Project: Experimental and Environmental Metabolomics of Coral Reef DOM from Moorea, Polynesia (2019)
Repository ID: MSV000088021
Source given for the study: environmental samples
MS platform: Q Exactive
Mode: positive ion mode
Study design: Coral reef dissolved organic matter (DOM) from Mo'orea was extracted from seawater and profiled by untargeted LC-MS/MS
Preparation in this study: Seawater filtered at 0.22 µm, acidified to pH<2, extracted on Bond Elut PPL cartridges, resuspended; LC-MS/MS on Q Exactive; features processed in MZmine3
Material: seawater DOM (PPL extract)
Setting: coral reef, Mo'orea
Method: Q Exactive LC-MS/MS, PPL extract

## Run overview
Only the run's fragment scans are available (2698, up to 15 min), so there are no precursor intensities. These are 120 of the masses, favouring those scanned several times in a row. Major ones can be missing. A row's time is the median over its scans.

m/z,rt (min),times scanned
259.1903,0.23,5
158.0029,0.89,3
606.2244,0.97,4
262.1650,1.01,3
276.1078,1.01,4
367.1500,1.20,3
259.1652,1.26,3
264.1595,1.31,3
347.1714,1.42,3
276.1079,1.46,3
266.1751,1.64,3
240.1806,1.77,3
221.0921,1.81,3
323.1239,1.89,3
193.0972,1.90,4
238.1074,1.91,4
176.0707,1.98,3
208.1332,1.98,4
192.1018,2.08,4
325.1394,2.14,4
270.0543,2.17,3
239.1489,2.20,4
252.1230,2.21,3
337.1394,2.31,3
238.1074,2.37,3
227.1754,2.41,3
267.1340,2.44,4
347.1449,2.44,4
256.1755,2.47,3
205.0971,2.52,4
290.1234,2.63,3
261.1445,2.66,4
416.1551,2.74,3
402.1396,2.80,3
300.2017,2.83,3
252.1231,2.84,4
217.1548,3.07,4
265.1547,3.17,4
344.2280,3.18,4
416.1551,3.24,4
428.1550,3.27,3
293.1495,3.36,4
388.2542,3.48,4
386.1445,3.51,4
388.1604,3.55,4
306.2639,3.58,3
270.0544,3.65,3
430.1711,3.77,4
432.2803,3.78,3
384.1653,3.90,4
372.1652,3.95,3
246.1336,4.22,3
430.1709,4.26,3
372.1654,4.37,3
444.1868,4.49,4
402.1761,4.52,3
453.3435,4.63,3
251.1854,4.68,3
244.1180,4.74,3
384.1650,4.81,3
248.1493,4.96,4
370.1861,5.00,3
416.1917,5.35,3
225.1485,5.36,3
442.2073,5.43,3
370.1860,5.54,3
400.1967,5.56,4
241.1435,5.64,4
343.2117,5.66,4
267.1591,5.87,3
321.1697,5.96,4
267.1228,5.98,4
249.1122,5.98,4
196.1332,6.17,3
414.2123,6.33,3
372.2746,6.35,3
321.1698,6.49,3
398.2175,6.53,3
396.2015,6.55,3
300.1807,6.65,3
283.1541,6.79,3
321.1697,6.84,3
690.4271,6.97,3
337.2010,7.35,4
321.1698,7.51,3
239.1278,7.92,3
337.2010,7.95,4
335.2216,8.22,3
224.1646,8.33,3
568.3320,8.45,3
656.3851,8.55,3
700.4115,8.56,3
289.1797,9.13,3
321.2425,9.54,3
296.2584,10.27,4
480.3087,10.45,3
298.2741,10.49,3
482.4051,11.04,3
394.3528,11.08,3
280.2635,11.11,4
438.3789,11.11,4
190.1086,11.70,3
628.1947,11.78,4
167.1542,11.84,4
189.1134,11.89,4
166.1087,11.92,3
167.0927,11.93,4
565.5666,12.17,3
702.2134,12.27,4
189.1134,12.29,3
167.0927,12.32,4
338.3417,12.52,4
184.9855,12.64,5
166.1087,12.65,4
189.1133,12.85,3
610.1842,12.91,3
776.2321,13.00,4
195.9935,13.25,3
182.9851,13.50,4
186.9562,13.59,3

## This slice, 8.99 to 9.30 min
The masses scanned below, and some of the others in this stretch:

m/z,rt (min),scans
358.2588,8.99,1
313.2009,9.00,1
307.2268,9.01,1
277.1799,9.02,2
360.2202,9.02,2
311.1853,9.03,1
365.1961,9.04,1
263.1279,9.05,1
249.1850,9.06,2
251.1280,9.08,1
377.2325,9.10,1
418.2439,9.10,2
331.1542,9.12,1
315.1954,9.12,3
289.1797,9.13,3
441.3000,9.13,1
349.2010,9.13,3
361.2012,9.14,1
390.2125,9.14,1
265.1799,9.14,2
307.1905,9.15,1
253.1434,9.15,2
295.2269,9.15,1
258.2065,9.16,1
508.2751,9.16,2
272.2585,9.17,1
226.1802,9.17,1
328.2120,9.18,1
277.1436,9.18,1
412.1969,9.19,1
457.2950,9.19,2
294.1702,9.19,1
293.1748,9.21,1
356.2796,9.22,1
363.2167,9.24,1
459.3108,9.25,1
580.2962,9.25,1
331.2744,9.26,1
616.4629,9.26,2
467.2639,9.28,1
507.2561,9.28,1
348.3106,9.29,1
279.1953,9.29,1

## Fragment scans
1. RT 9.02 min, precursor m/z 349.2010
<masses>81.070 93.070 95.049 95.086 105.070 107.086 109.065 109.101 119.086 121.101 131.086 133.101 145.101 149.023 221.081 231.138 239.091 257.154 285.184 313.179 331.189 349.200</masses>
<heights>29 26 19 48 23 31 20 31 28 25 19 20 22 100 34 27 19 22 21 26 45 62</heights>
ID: C20H29O5+; most likely C20H28O5 as [M+H]+. No structure assigned.
Annotated peaks: m/z 81.070 C6H9+; m/z 93.070 C7H9+; m/z 95.049 C6H7O+; m/z 95.086 C7H11+; m/z 105.070 C8H9+; m/z 107.086 C8H11+; m/z 109.065 C7H9O+; m/z 109.101 C8H13+; m/z 119.086 C9H11+; m/z 131.086 C10H11+; m/z 133.101 C10H13+; m/z 145.101 C11H13+; m/z 149.023 C8H5O3+; m/z 221.081 C12H13O4+; m/z 231.138 C15H19O2+; m/z 239.091 C12H15O5+; m/z 257.154 C17H21O2+ (C3H8O3 lost); m/z 285.184 C19H25O2+ (CH2O2 + H2O lost); m/z 349.200 C20H29O5+ (precursor)
Ranked candidates for C20H28O5 [M+H]+: CC1CCC2(C)C(C(=O)O)=CCCC2C1(C)CCc1cc(O)oc1O: 4%; Pododacric acid, CC1(C(=O)O)CCCC2(C)c3cc(O)c(C(CO)CO)cc3CCC12: 4%; CC1CC(O)C2(C)C(C(=O)O)=CCCC2C1(C)CCC1=CCOC1=O: 3%; something else: 89%

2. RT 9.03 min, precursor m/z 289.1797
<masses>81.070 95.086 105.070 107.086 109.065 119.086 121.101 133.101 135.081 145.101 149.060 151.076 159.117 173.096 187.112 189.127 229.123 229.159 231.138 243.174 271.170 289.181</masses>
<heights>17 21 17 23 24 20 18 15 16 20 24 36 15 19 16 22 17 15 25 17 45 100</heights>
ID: Composition C18H25O3+; not identified further.
Annotated peaks: m/z 81.070 C6H9+; m/z 95.086 C7H11+; m/z 105.070 C8H9+; m/z 107.086 C8H11+; m/z 109.065 C7H9O+; m/z 119.086 C9H11+; m/z 133.101 C10H13+; m/z 135.081 C9H11O+; m/z 145.101 C11H13+; m/z 149.060 C9H9O2+; m/z 151.076 C9H11O2+; m/z 159.117 C12H15+; m/z 173.096 C12H13O+; m/z 187.112 C13H15O+; m/z 189.127 C13H17O+; m/z 229.123 C15H17O2+ (C3H8O lost); m/z 229.159 C16H21O+ (C2H4O2 lost); m/z 231.138 C15H19O2+ (C3H6O lost); m/z 243.174 C17H23O+ (CH2O2 lost); m/z 289.181 C18H25O3+ (precursor)

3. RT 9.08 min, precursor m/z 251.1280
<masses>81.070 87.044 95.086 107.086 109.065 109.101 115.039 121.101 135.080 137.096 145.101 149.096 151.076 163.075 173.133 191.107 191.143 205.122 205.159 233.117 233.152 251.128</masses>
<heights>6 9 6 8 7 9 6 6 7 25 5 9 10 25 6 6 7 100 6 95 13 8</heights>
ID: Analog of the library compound (CC(C(=O)O)=C1CCC2(C)CCC(=O)C(C)C2C1=O); mass difference -14.0157, -CH2. 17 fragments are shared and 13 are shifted. So [M+H]+ of C14H18O4. Treat the relationship as a lead only.
Annotated peaks: m/z 81.070 C6H9+; m/z 95.086 C7H11+; m/z 107.086 C8H11+; m/z 109.065 C7H9O+; m/z 135.080 C9H11O+; m/z 137.096 C9H13O+; m/z 145.101 C11H13+; m/z 149.096 C10H13O+; m/z 151.076 C9H11O2+; m/z 163.075 C10H11O2+ (C4H8O2 lost); m/z 173.133 C13H17+ (CH2O4 lost); m/z 191.107 C12H15O2+ (C2H4O2 lost); m/z 205.122 C13H17O2+ (CH2O2 lost); m/z 233.117 C14H17O3+ (H2O lost); m/z 251.128 C14H19O4+ (precursor)

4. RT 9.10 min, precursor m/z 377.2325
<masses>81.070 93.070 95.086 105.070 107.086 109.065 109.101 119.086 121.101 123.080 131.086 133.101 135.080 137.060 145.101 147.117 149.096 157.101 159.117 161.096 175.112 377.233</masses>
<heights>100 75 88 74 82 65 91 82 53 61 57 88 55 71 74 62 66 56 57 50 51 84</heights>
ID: Best formula C22H32O5 as [M+H]+; not identified further.
Annotated peaks: m/z 81.070 C6H9+; m/z 93.070 C7H9+; m/z 95.086 C7H11+; m/z 105.070 C8H9+; m/z 107.086 C8H11+; m/z 109.065 C7H9O+; m/z 109.101 C8H13+; m/z 119.086 C9H11+; m/z 123.080 C8H11O+; m/z 131.086 C10H11+; m/z 133.101 C10H13+; m/z 135.080 C9H11O+; m/z 137.060 C8H9O2+; m/z 145.101 C11H13+; m/z 147.117 C11H15+; m/z 149.096 C10H13O+; m/z 157.101 C12H13+; m/z 159.117 C12H15+; m/z 161.096 C11H13O+; m/z 175.112 C12H15O+; m/z 377.233 C22H33O5+ (precursor)

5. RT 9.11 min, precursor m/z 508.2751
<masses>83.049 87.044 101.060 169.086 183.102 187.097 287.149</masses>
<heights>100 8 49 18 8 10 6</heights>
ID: C23H42NO11+; most likely C23H38O11 as [M+NH4]+. No structure assigned. Class: Carboxylic acids and derivatives.
Annotated peaks: m/z 83.049 C5H7O+; m/z 87.044 C4H7O2+; m/z 101.060 C5H9O2+; m/z 169.086 C9H13O3+; m/z 183.102 C10H15O3+; m/z 187.097 C9H15O4+; m/z 287.149 C14H23O6+

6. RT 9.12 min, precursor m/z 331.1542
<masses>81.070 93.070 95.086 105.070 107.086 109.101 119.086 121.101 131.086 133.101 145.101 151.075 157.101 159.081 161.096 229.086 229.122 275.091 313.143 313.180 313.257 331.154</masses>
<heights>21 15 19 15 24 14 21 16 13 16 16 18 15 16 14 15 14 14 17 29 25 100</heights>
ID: Composition C19H23O5+; not identified further.
Annotated peaks: m/z 81.070 C6H9+; m/z 93.070 C7H9+; m/z 95.086 C7H11+; m/z 105.070 C8H9+; m/z 107.086 C8H11+; m/z 109.101 C8H13+; m/z 119.086 C9H11+; m/z 131.086 C10H11+; m/z 133.101 C10H13+; m/z 145.101 C11H13+; m/z 151.075 C9H11O2+; m/z 157.101 C12H13+; m/z 159.081 C11H11O+; m/z 161.096 C11H13O+; m/z 229.086 C14H13O3+; m/z 229.122 C15H17O2+; m/z 275.091 C15H15O5+ (C4H8 lost); m/z 313.143 C19H21O4+ (H2O lost); m/z 331.154 C19H23O5+ (precursor)

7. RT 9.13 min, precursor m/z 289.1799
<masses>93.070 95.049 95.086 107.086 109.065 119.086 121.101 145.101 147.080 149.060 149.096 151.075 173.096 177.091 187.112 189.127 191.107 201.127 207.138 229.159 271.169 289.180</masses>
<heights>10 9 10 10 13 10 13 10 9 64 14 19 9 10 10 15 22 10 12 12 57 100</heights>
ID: Composition C18H25O3+; not identified further.
Annotated peaks: m/z 93.070 C7H9+; m/z 95.049 C6H7O+; m/z 95.086 C7H11+; m/z 107.086 C8H11+; m/z 109.065 C7H9O+; m/z 119.086 C9H11+; m/z 145.101 C11H13+; m/z 147.080 C10H11O+; m/z 149.060 C9H9O2+; m/z 149.096 C10H13O+; m/z 151.075 C9H11O2+; m/z 173.096 C12H13O+; m/z 177.091 C11H13O2+; m/z 187.112 C13H15O+; m/z 189.127 C13H17O+; m/z 191.107 C12H15O2+ (C6H10O lost); m/z 201.127 C14H17O+ (C4H8O2 lost); m/z 207.138 C13H19O2+ (C5H6O lost); m/z 229.159 C16H21O+ (C2H4O2 lost); m/z 271.169 C18H23O2+ (H2O lost); m/z 289.180 C18H25O3+ (precursor)

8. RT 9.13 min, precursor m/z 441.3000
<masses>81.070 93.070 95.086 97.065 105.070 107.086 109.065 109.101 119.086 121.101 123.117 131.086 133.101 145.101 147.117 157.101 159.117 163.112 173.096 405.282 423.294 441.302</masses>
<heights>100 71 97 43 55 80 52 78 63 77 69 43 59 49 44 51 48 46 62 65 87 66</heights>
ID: Composition C28H41O4+; not identified further.
Annotated peaks: m/z 81.070 C6H9+; m/z 93.070 C7H9+; m/z 95.086 C7H11+; m/z 97.065 C6H9O+; m/z 105.070 C8H9+; m/z 107.086 C8H11+; m/z 109.065 C7H9O+; m/z 109.101 C8H13+; m/z 119.086 C9H11+; m/z 123.117 C9H15+; m/z 131.086 C10H11+; m/z 133.101 C10H13+; m/z 145.101 C11H13+; m/z 147.117 C11H15+; m/z 157.101 C12H13+; m/z 159.117 C12H15+; m/z 163.112 C11H15O+; m/z 173.096 C12H13O+; m/z 441.302 C28H41O4+ (precursor)

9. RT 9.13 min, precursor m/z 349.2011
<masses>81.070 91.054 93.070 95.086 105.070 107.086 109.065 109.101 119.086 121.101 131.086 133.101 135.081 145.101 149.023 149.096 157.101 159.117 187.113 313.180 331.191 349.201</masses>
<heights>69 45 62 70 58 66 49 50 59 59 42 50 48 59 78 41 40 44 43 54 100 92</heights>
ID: Composition C20H29O5+; not identified further.
Annotated peaks: m/z 81.070 C6H9+; m/z 91.054 C7H7+; m/z 93.070 C7H9+; m/z 95.086 C7H11+; m/z 105.070 C8H9+; m/z 107.086 C8H11+; m/z 109.065 C7H9O+; m/z 109.101 C8H13+; m/z 119.086 C9H11+; m/z 131.086 C10H11+; m/z 133.101 C10H13+; m/z 135.081 C9H11O+; m/z 145.101 C11H13+; m/z 149.023 C8H5O3+; m/z 149.096 C10H13O+; m/z 157.101 C12H13+; m/z 159.117 C12H15+; m/z 187.113 C13H15O+; m/z 313.180 C20H25O3+ (2 H2O lost); m/z 331.191 C20H27O4+ (H2O lost); m/z 349.201 C20H29O5+ (precursor)

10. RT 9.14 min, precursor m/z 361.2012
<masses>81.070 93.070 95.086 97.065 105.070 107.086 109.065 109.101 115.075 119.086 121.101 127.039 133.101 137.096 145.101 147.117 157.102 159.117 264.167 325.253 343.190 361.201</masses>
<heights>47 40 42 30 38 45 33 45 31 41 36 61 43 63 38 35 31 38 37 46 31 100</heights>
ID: Composition C21H29O5+; not identified further.
Annotated peaks: m/z 81.070 C6H9+; m/z 93.070 C7H9+; m/z 95.086 C7H11+; m/z 97.065 C6H9O+; m/z 105.070 C8H9+; m/z 107.086 C8H11+; m/z 109.065 C7H9O+; m/z 109.101 C8H13+; m/z 115.075 C6H11O2+; m/z 119.086 C9H11+; m/z 127.039 C6H7O3+; m/z 133.101 C10H13+; m/z 137.096 C9H13O+; m/z 145.101 C11H13+; m/z 147.117 C11H15+; m/z 157.102 C12H13+; m/z 159.117 C12H15+; m/z 343.190 C21H27O4+ (H2O lost); m/z 361.201 C21H29O5+ (precursor)

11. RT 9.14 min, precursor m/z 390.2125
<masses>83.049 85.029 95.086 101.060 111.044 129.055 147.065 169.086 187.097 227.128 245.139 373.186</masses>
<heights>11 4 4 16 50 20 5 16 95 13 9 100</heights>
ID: Composition C18H32NO8+; not identified further.
Annotated peaks: m/z 83.049 C5H7O+; m/z 85.029 C4H5O2+; m/z 95.086 C7H11+; m/z 101.060 C5H9O2+; m/z 111.044 C6H7O2+; m/z 129.055 C6H9O3+; m/z 147.065 C6H11O4+; m/z 169.086 C9H13O3+; m/z 187.097 C9H15O4+; m/z 227.128 C12H19O4+; m/z 245.139 C12H21O5+; m/z 373.186 C18H29O8+ (NH3 lost)

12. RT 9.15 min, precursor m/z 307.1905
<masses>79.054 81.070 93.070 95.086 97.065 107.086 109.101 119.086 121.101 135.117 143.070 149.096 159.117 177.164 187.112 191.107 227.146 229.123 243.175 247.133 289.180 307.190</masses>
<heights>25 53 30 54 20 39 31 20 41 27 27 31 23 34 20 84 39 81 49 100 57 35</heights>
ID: Composition C18H27O4+; not identified further.
Annotated peaks: m/z 79.054 C6H7+; m/z 81.070 C6H9+; m/z 93.070 C7H9+; m/z 95.086 C7H11+; m/z 97.065 C6H9O+; m/z 107.086 C8H11+; m/z 109.101 C8H13+; m/z 119.086 C9H11+; m/z 135.117 C10H15+; m/z 143.070 C7H11O3+; m/z 149.096 C10H13O+; m/z 159.117 C12H15+; m/z 177.164 C13H21+; m/z 187.112 C13H15O+; m/z 191.107 C12H15O2+; m/z 229.123 C15H17O2+; m/z 243.175 C17H23O+ (CH2O2 + H2O lost); m/z 247.133 C15H19O3+ (C3H8O lost); m/z 289.180 C18H25O3+ (H2O lost); m/z 307.190 C18H27O4+ (precursor)

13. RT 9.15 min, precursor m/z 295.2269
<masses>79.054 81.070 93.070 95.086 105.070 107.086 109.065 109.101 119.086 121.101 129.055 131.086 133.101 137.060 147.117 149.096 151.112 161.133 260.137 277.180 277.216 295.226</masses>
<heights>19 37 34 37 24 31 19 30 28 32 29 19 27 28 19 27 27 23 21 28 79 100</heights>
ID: Composition C18H31O3+; not identified further.
Annotated peaks: m/z 79.054 C6H7+; m/z 81.070 C6H9+; m/z 93.070 C7H9+; m/z 95.086 C7H11+; m/z 105.070 C8H9+; m/z 107.086 C8H11+; m/z 109.065 C7H9O+; m/z 109.101 C8H13+; m/z 119.086 C9H11+; m/z 129.055 C6H9O3+; m/z 131.086 C10H11+; m/z 133.101 C10H13+; m/z 137.060 C8H9O2+; m/z 147.117 C11H15+; m/z 149.096 C10H13O+; m/z 151.112 C10H15O+; m/z 161.133 C12H17+; m/z 277.216 C18H29O2+ (H2O lost); m/z 295.226 C18H31O3+ (precursor)

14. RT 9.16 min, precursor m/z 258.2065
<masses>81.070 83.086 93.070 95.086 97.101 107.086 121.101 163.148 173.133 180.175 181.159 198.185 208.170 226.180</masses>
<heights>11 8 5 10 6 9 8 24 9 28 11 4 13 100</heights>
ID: Composition C14H28NO3+; not identified further.
Annotated peaks: m/z 81.070 C6H9+; m/z 83.086 C6H11+; m/z 93.070 C7H9+; m/z 95.086 C7H11+; m/z 97.101 C7H13+; m/z 107.086 C8H11+; m/z 163.148 C12H19+; m/z 173.133 C13H17+; m/z 180.175 C12H22N+ (C2H6O3 lost); m/z 181.159 C12H21O+ (C2H7NO2 lost); m/z 198.185 C12H24NO+ (C2H4O2 lost); m/z 208.170 C13H22NO+; m/z 226.180 C13H24NO2+ (CH4O lost)

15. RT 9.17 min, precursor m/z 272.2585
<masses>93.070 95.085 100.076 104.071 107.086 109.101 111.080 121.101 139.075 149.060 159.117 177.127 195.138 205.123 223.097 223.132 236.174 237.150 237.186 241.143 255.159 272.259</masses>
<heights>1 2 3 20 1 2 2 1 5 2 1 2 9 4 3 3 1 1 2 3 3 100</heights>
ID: C16H34NO2+; most likely C16H33NO2 as [M+H]+. No structure assigned.

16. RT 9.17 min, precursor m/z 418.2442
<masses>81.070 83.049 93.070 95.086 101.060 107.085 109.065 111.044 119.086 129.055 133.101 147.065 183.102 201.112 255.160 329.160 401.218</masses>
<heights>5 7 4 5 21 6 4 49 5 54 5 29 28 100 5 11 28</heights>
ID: Composition C20H36NO8+; not identified further.
Annotated peaks: m/z 81.070 C6H9+; m/z 83.049 C5H7O+; m/z 93.070 C7H9+; m/z 95.086 C7H11+; m/z 101.060 C5H9O2+; m/z 107.085 C8H11+; m/z 109.065 C7H9O+; m/z 111.044 C6H7O2+; m/z 119.086 C9H11+; m/z 129.055 C6H9O3+; m/z 133.101 C10H13+; m/z 147.065 C6H11O4+; m/z 183.102 C10H15O3+; m/z 201.112 C10H17O4+; m/z 255.160 C14H23O4+; m/z 329.160 C16H25O7+ (C4H11NO lost); m/z 401.218 C20H33O8+ (NH3 lost)

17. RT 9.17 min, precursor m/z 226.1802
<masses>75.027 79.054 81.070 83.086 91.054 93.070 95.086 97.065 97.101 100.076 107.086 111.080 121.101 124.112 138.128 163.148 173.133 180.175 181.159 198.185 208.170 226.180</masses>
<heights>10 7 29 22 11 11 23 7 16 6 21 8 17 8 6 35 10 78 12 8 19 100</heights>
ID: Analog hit: Brassylic acid | O=C(O)CCCCCCCCCCCC(=O)O | [M+H-H2O]+ | delta -0.9840 | +HN -O. 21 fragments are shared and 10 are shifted. That gives C13H24NO2+. Suggests O replaced by NH (such as acid to amide). The formula is firmer than the structure.
Annotated peaks: m/z 79.054 C6H7+; m/z 81.070 C6H9+; m/z 83.086 C6H11+; m/z 91.054 C7H7+; m/z 93.070 C7H9+; m/z 95.086 C7H11+; m/z 97.065 C6H9O+; m/z 97.101 C7H13+; m/z 100.076 C5H10NO+; m/z 107.086 C8H11+; m/z 111.080 C7H11O+; m/z 124.112 C8H14N+; m/z 138.128 C9H16N+ (C4H8O2 lost); m/z 163.148 C12H19+ (CH5NO2 lost); m/z 173.133 C13H17+ (2 H2O + NH3 lost); m/z 180.175 C12H22N+ (CH2O2 lost); m/z 181.159 C12H21O+ (CH3NO lost); m/z 208.170 C13H22NO+ (H2O lost); m/z 226.180 C13H24NO2+ (precursor)

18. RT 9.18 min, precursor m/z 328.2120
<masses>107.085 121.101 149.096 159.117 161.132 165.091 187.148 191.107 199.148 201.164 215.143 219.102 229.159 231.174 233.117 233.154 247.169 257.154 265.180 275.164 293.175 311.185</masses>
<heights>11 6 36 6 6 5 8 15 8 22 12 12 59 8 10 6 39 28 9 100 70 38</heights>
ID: C17H30NO5+; most likely C17H26O5 as [M+NH4]+. No structure assigned.
Annotated peaks: m/z 107.085 C8H11+; m/z 149.096 C10H13O+; m/z 159.117 C12H15+; m/z 161.132 C12H17+; m/z 165.091 C10H13O2+; m/z 187.148 C14H19+; m/z 199.148 C15H19+; m/z 201.164 C15H21+; m/z 215.143 C15H19O+; m/z 229.159 C16H21O+; m/z 231.174 C16H23O+; m/z 233.117 C14H17O3+; m/z 233.154 C15H21O2+; m/z 247.169 C16H23O2+; m/z 257.154 C17H21O2+; m/z 265.180 C16H25O3+ (CH5NO2 lost); m/z 275.164 C17H23O3+ (2 H2O + NH3 lost); m/z 293.175 C17H25O4+ (H2O + NH3 lost); m/z 311.185 C17H27O5+ (NH3 lost)

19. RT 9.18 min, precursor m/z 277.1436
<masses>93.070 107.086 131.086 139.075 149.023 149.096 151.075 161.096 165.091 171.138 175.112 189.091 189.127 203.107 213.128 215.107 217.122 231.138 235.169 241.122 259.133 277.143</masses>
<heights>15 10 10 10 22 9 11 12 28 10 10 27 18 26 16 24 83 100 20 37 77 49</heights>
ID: Composition C16H21O4+; not identified further.
Annotated peaks: m/z 93.070 C7H9+; m/z 107.086 C8H11+; m/z 131.086 C10H11+; m/z 139.075 C8H11O2+; m/z 149.023 C8H5O3+; m/z 149.096 C10H13O+; m/z 151.075 C9H11O2+; m/z 161.096 C11H13O+; m/z 165.091 C10H13O2+; m/z 175.112 C12H15O+; m/z 189.091 C12H13O2+ (C4H8O2 lost); m/z 189.127 C13H17O+ (C3H4O3 lost); m/z 203.107 C13H15O2+ (C3H6O2 lost); m/z 213.128 C15H17O+ (CH2O2 + H2O lost); m/z 215.107 C14H15O2+ (C2H6O2 lost); m/z 217.122 C14H17O2+ (C2H4O2 lost); m/z 231.138 C15H19O2+ (CH2O2 lost); m/z 241.122 C16H17O2+ (2 H2O lost); m/z 259.133 C16H19O3+ (H2O lost); m/z 277.143 C16H21O4+ (precursor)

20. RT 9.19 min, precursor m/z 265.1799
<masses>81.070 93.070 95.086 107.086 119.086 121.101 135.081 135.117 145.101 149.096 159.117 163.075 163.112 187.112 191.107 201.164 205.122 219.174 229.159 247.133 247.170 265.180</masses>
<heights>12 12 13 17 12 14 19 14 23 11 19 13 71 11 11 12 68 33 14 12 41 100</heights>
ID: Composition C16H25O3+; not identified further.
Annotated peaks: m/z 81.070 C6H9+; m/z 93.070 C7H9+; m/z 95.086 C7H11+; m/z 107.086 C8H11+; m/z 119.086 C9H11+; m/z 135.081 C9H11O+; m/z 135.117 C10H15+; m/z 145.101 C11H13+; m/z 149.096 C10H13O+; m/z 159.117 C12H15+; m/z 163.075 C10H11O2+; m/z 163.112 C11H15O+; m/z 187.112 C13H15O+; m/z 191.107 C12H15O2+ (C4H10O lost); m/z 201.164 C15H21+ (CH2O2 + H2O lost); m/z 205.122 C13H17O2+ (C3H8O lost); m/z 219.174 C15H23O+ (CH2O2 lost); m/z 229.159 C16H21O+ (2 H2O lost); m/z 247.170 C16H23O2+ (H2O lost); m/z 265.180 C16H25O3+ (precursor)

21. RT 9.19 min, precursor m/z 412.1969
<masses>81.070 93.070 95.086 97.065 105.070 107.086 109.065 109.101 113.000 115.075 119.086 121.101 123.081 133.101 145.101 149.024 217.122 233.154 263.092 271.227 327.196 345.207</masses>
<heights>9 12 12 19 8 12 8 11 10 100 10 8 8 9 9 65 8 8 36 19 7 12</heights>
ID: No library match. Ranked ion formulas (unconfirmed): C20H30NO8+ 0.64. If right, neutral C20H26O8, [M+NH4]+. Under C20H30NO8+: fragments: 263.092 C14H15O5+, 233.154 C15H21O2+, 217.122 C14H17O2+, 149.024 C8H5O3+, 145.101 C11H13+, 133.101 C10H13+, 123.081 C8H11O+, 119.086 C9H11+, 115.075 C6H11O2+, 109.101 C8H13+, 109.065 C7H9O+, 107.086 C8H11+, 105.070 C8H9+, 97.065 C6H9O+, 95.086 C7H11+, 93.070 C7H9+, 81.070 C6H9+.

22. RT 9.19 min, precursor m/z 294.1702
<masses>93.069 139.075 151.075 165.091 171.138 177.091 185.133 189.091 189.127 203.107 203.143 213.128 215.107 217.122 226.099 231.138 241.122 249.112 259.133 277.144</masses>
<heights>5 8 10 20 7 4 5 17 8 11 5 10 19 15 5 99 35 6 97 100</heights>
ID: C16H24NO4+; most likely C16H20O4 as [M+NH4]+. No structure assigned.
Annotated peaks: m/z 139.075 C8H11O2+; m/z 151.075 C9H11O2+; m/z 165.091 C10H13O2+; m/z 171.138 C10H19O2+; m/z 177.091 C11H13O2+; m/z 185.133 C14H17+; m/z 189.091 C12H13O2+; m/z 189.127 C13H17O+; m/z 203.107 C13H15O2+ (C3H9NO2 lost); m/z 203.143 C14H19O+ (C2H5NO3 lost); m/z 213.128 C15H17O+; m/z 215.107 C14H15O2+; m/z 217.122 C14H17O2+ (C2H7NO2 lost); m/z 231.138 C15H19O2+ (CH5NO2 lost); m/z 241.122 C16H17O2+ (2 H2O + NH3 lost); m/z 249.112 C14H17O4+ (C2H7N lost); m/z 259.133 C16H19O3+ (H2O + NH3 lost); m/z 277.144 C16H21O4+ (NH3 lost)
Ranked candidates for C16H20O4 [M+NH4]+: CC1=C(C)C(=O)C(CCC2(C)CCC(=O)O2)=C(C)C1=O: 24%; CC(=CCC1=C(C)C(=O)C(C)=C(C)C1=O)CCC(=O)O: 16%; something else: 60%

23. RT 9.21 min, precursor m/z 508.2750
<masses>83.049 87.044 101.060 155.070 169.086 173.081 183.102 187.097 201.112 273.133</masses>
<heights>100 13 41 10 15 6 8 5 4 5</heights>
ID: C23H42NO11+; most likely C23H38O11 as [M+NH4]+. No structure assigned. Class: Carboxylic acids and derivatives.
Annotated peaks: m/z 83.049 C5H7O+; m/z 87.044 C4H7O2+; m/z 101.060 C5H9O2+; m/z 155.070 C8H11O3+; m/z 169.086 C9H13O3+; m/z 173.081 C8H13O4+; m/z 183.102 C10H15O3+; m/z 187.097 C9H15O4+; m/z 201.112 C10H17O4+; m/z 273.133 C13H21O6+

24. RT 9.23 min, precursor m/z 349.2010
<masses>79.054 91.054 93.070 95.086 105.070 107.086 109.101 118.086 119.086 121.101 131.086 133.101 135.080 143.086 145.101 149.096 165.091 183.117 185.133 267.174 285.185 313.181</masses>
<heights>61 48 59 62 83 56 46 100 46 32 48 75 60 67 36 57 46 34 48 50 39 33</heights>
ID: C20H29O5+; most likely C20H28O5 as [M+H]+. No structure assigned.
Annotated peaks: m/z 79.054 C6H7+; m/z 91.054 C7H7+; m/z 93.070 C7H9+; m/z 95.086 C7H11+; m/z 105.070 C8H9+; m/z 107.086 C8H11+; m/z 109.101 C8H13+; m/z 119.086 C9H11+; m/z 131.086 C10H11+; m/z 133.101 C10H13+; m/z 135.080 C9H11O+; m/z 143.086 C11H11+; m/z 145.101 C11H13+; m/z 149.096 C10H13O+; m/z 165.091 C10H13O2+; m/z 183.117 C14H15+; m/z 185.133 C14H17+; m/z 267.174 C19H23O+; m/z 285.185 C19H25O2+ (CH2O2 + H2O lost); m/z 313.181 C20H25O3+ (2 H2O lost)

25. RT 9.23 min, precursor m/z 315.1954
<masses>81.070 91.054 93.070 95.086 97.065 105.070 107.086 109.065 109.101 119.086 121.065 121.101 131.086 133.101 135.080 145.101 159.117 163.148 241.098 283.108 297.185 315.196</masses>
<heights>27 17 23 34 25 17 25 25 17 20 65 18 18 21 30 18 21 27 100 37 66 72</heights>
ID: Composition C20H27O3+; not identified further.
Annotated peaks: m/z 81.070 C6H9+; m/z 91.054 C7H7+; m/z 93.070 C7H9+; m/z 95.086 C7H11+; m/z 97.065 C6H9O+; m/z 105.070 C8H9+; m/z 107.086 C8H11+; m/z 109.065 C7H9O+; m/z 109.101 C8H13+; m/z 119.086 C9H11+; m/z 121.065 C8H9O+; m/z 131.086 C10H11+; m/z 133.101 C10H13+; m/z 135.080 C9H11O+; m/z 145.101 C11H13+; m/z 159.117 C12H15+; m/z 163.148 C12H19+; m/z 297.185 C20H25O2+ (H2O lost); m/z 315.196 C20H27O3+ (precursor)

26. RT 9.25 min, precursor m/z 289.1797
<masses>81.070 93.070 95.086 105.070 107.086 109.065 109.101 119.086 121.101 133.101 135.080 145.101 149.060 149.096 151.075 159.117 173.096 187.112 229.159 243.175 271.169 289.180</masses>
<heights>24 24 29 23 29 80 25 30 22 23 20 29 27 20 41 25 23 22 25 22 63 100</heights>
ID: Composition C18H25O3+; not identified further.
Annotated peaks: m/z 81.070 C6H9+; m/z 93.070 C7H9+; m/z 95.086 C7H11+; m/z 105.070 C8H9+; m/z 107.086 C8H11+; m/z 109.065 C7H9O+; m/z 109.101 C8H13+; m/z 119.086 C9H11+; m/z 133.101 C10H13+; m/z 135.080 C9H11O+; m/z 145.101 C11H13+; m/z 149.060 C9H9O2+; m/z 149.096 C10H13O+; m/z 151.075 C9H11O2+; m/z 159.117 C12H15+; m/z 173.096 C12H13O+; m/z 187.112 C13H15O+; m/z 229.159 C16H21O+ (C2H4O2 lost); m/z 243.175 C17H23O+ (CH2O2 lost); m/z 271.169 C18H23O2+ (H2O lost); m/z 289.180 C18H25O3+ (precursor)

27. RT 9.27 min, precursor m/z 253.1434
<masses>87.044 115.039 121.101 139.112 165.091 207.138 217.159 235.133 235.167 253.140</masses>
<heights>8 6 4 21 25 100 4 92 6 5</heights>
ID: C14H21O4+; most likely C14H20O4 as [M+H]+. No structure assigned.
Annotated peaks: m/z 87.044 C4H7O2+; m/z 115.039 C5H7O3+; m/z 139.112 C9H15O+; m/z 165.091 C10H13O2+ (C4H8O2 lost); m/z 207.138 C13H19O2+ (CH2O2 lost); m/z 235.133 C14H19O3+ (H2O lost)

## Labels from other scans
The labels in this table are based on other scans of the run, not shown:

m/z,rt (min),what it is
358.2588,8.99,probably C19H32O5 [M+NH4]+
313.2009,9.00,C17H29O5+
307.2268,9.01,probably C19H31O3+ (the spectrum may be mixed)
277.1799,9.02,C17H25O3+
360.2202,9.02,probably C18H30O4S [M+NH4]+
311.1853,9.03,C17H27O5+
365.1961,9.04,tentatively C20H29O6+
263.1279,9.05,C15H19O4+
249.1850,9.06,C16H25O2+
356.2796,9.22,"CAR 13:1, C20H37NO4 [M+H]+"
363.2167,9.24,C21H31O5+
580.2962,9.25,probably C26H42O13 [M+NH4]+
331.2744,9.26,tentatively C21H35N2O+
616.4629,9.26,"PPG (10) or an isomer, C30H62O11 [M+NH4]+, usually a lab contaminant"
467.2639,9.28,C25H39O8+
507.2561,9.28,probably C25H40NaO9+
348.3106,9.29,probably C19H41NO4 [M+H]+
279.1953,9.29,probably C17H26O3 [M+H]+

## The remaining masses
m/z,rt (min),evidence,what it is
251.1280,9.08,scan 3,probably C14H18O4 [M+H]+
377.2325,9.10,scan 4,probably C22H32O5 [M+H]+
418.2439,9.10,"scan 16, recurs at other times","C20H36NO8+ (perhaps background, or a peak's tail)"
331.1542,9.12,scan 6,C19H23O5+
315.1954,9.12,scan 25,C20H27O3+
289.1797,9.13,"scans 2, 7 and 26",C18H25O3+
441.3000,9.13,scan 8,C28H41O4+
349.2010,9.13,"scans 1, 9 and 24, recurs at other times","probably C20H28O5 [M+H]+ (perhaps background, or a peak's tail)"
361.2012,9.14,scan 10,C21H29O5+
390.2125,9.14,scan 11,C18H32NO8+
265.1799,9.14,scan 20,C16H25O3+
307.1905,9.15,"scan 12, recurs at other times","C18H27O4+ (perhaps background, or a peak's tail)"
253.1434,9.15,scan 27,probably C14H20O4 [M+H]+
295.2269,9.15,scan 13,C18H31O3+
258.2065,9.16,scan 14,C14H28NO3+
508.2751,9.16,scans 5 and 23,probably C23H38O11 [M+NH4]+
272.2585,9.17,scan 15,probably C16H33NO2 [M+H]+
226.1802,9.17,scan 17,C13H24NO2+
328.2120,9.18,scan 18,probably C17H26O5 [M+NH4]+
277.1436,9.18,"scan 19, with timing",probably [M+H]+ of the molecule that gives 294.1702 (C16H20O4)
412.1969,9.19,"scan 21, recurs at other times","unassigned (perhaps background, or a peak's tail)"
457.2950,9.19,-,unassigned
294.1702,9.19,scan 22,probably C16H20O4 [M+NH4]+
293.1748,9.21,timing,probably [M+H-H2O]+ of the molecule that gives 328.2120 (C17H26O5)
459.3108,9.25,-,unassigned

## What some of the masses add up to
- At 9.18 min, 2 masses probably come from one molecule, C17H26O5: 328.2120 [M+NH4]+ and 293.1748 [M+H-H2O]+.
- At 9.19 min, 2 masses probably come from one molecule, C16H20O4: 294.1702 [M+NH4]+ and 277.1436 [M+H]+.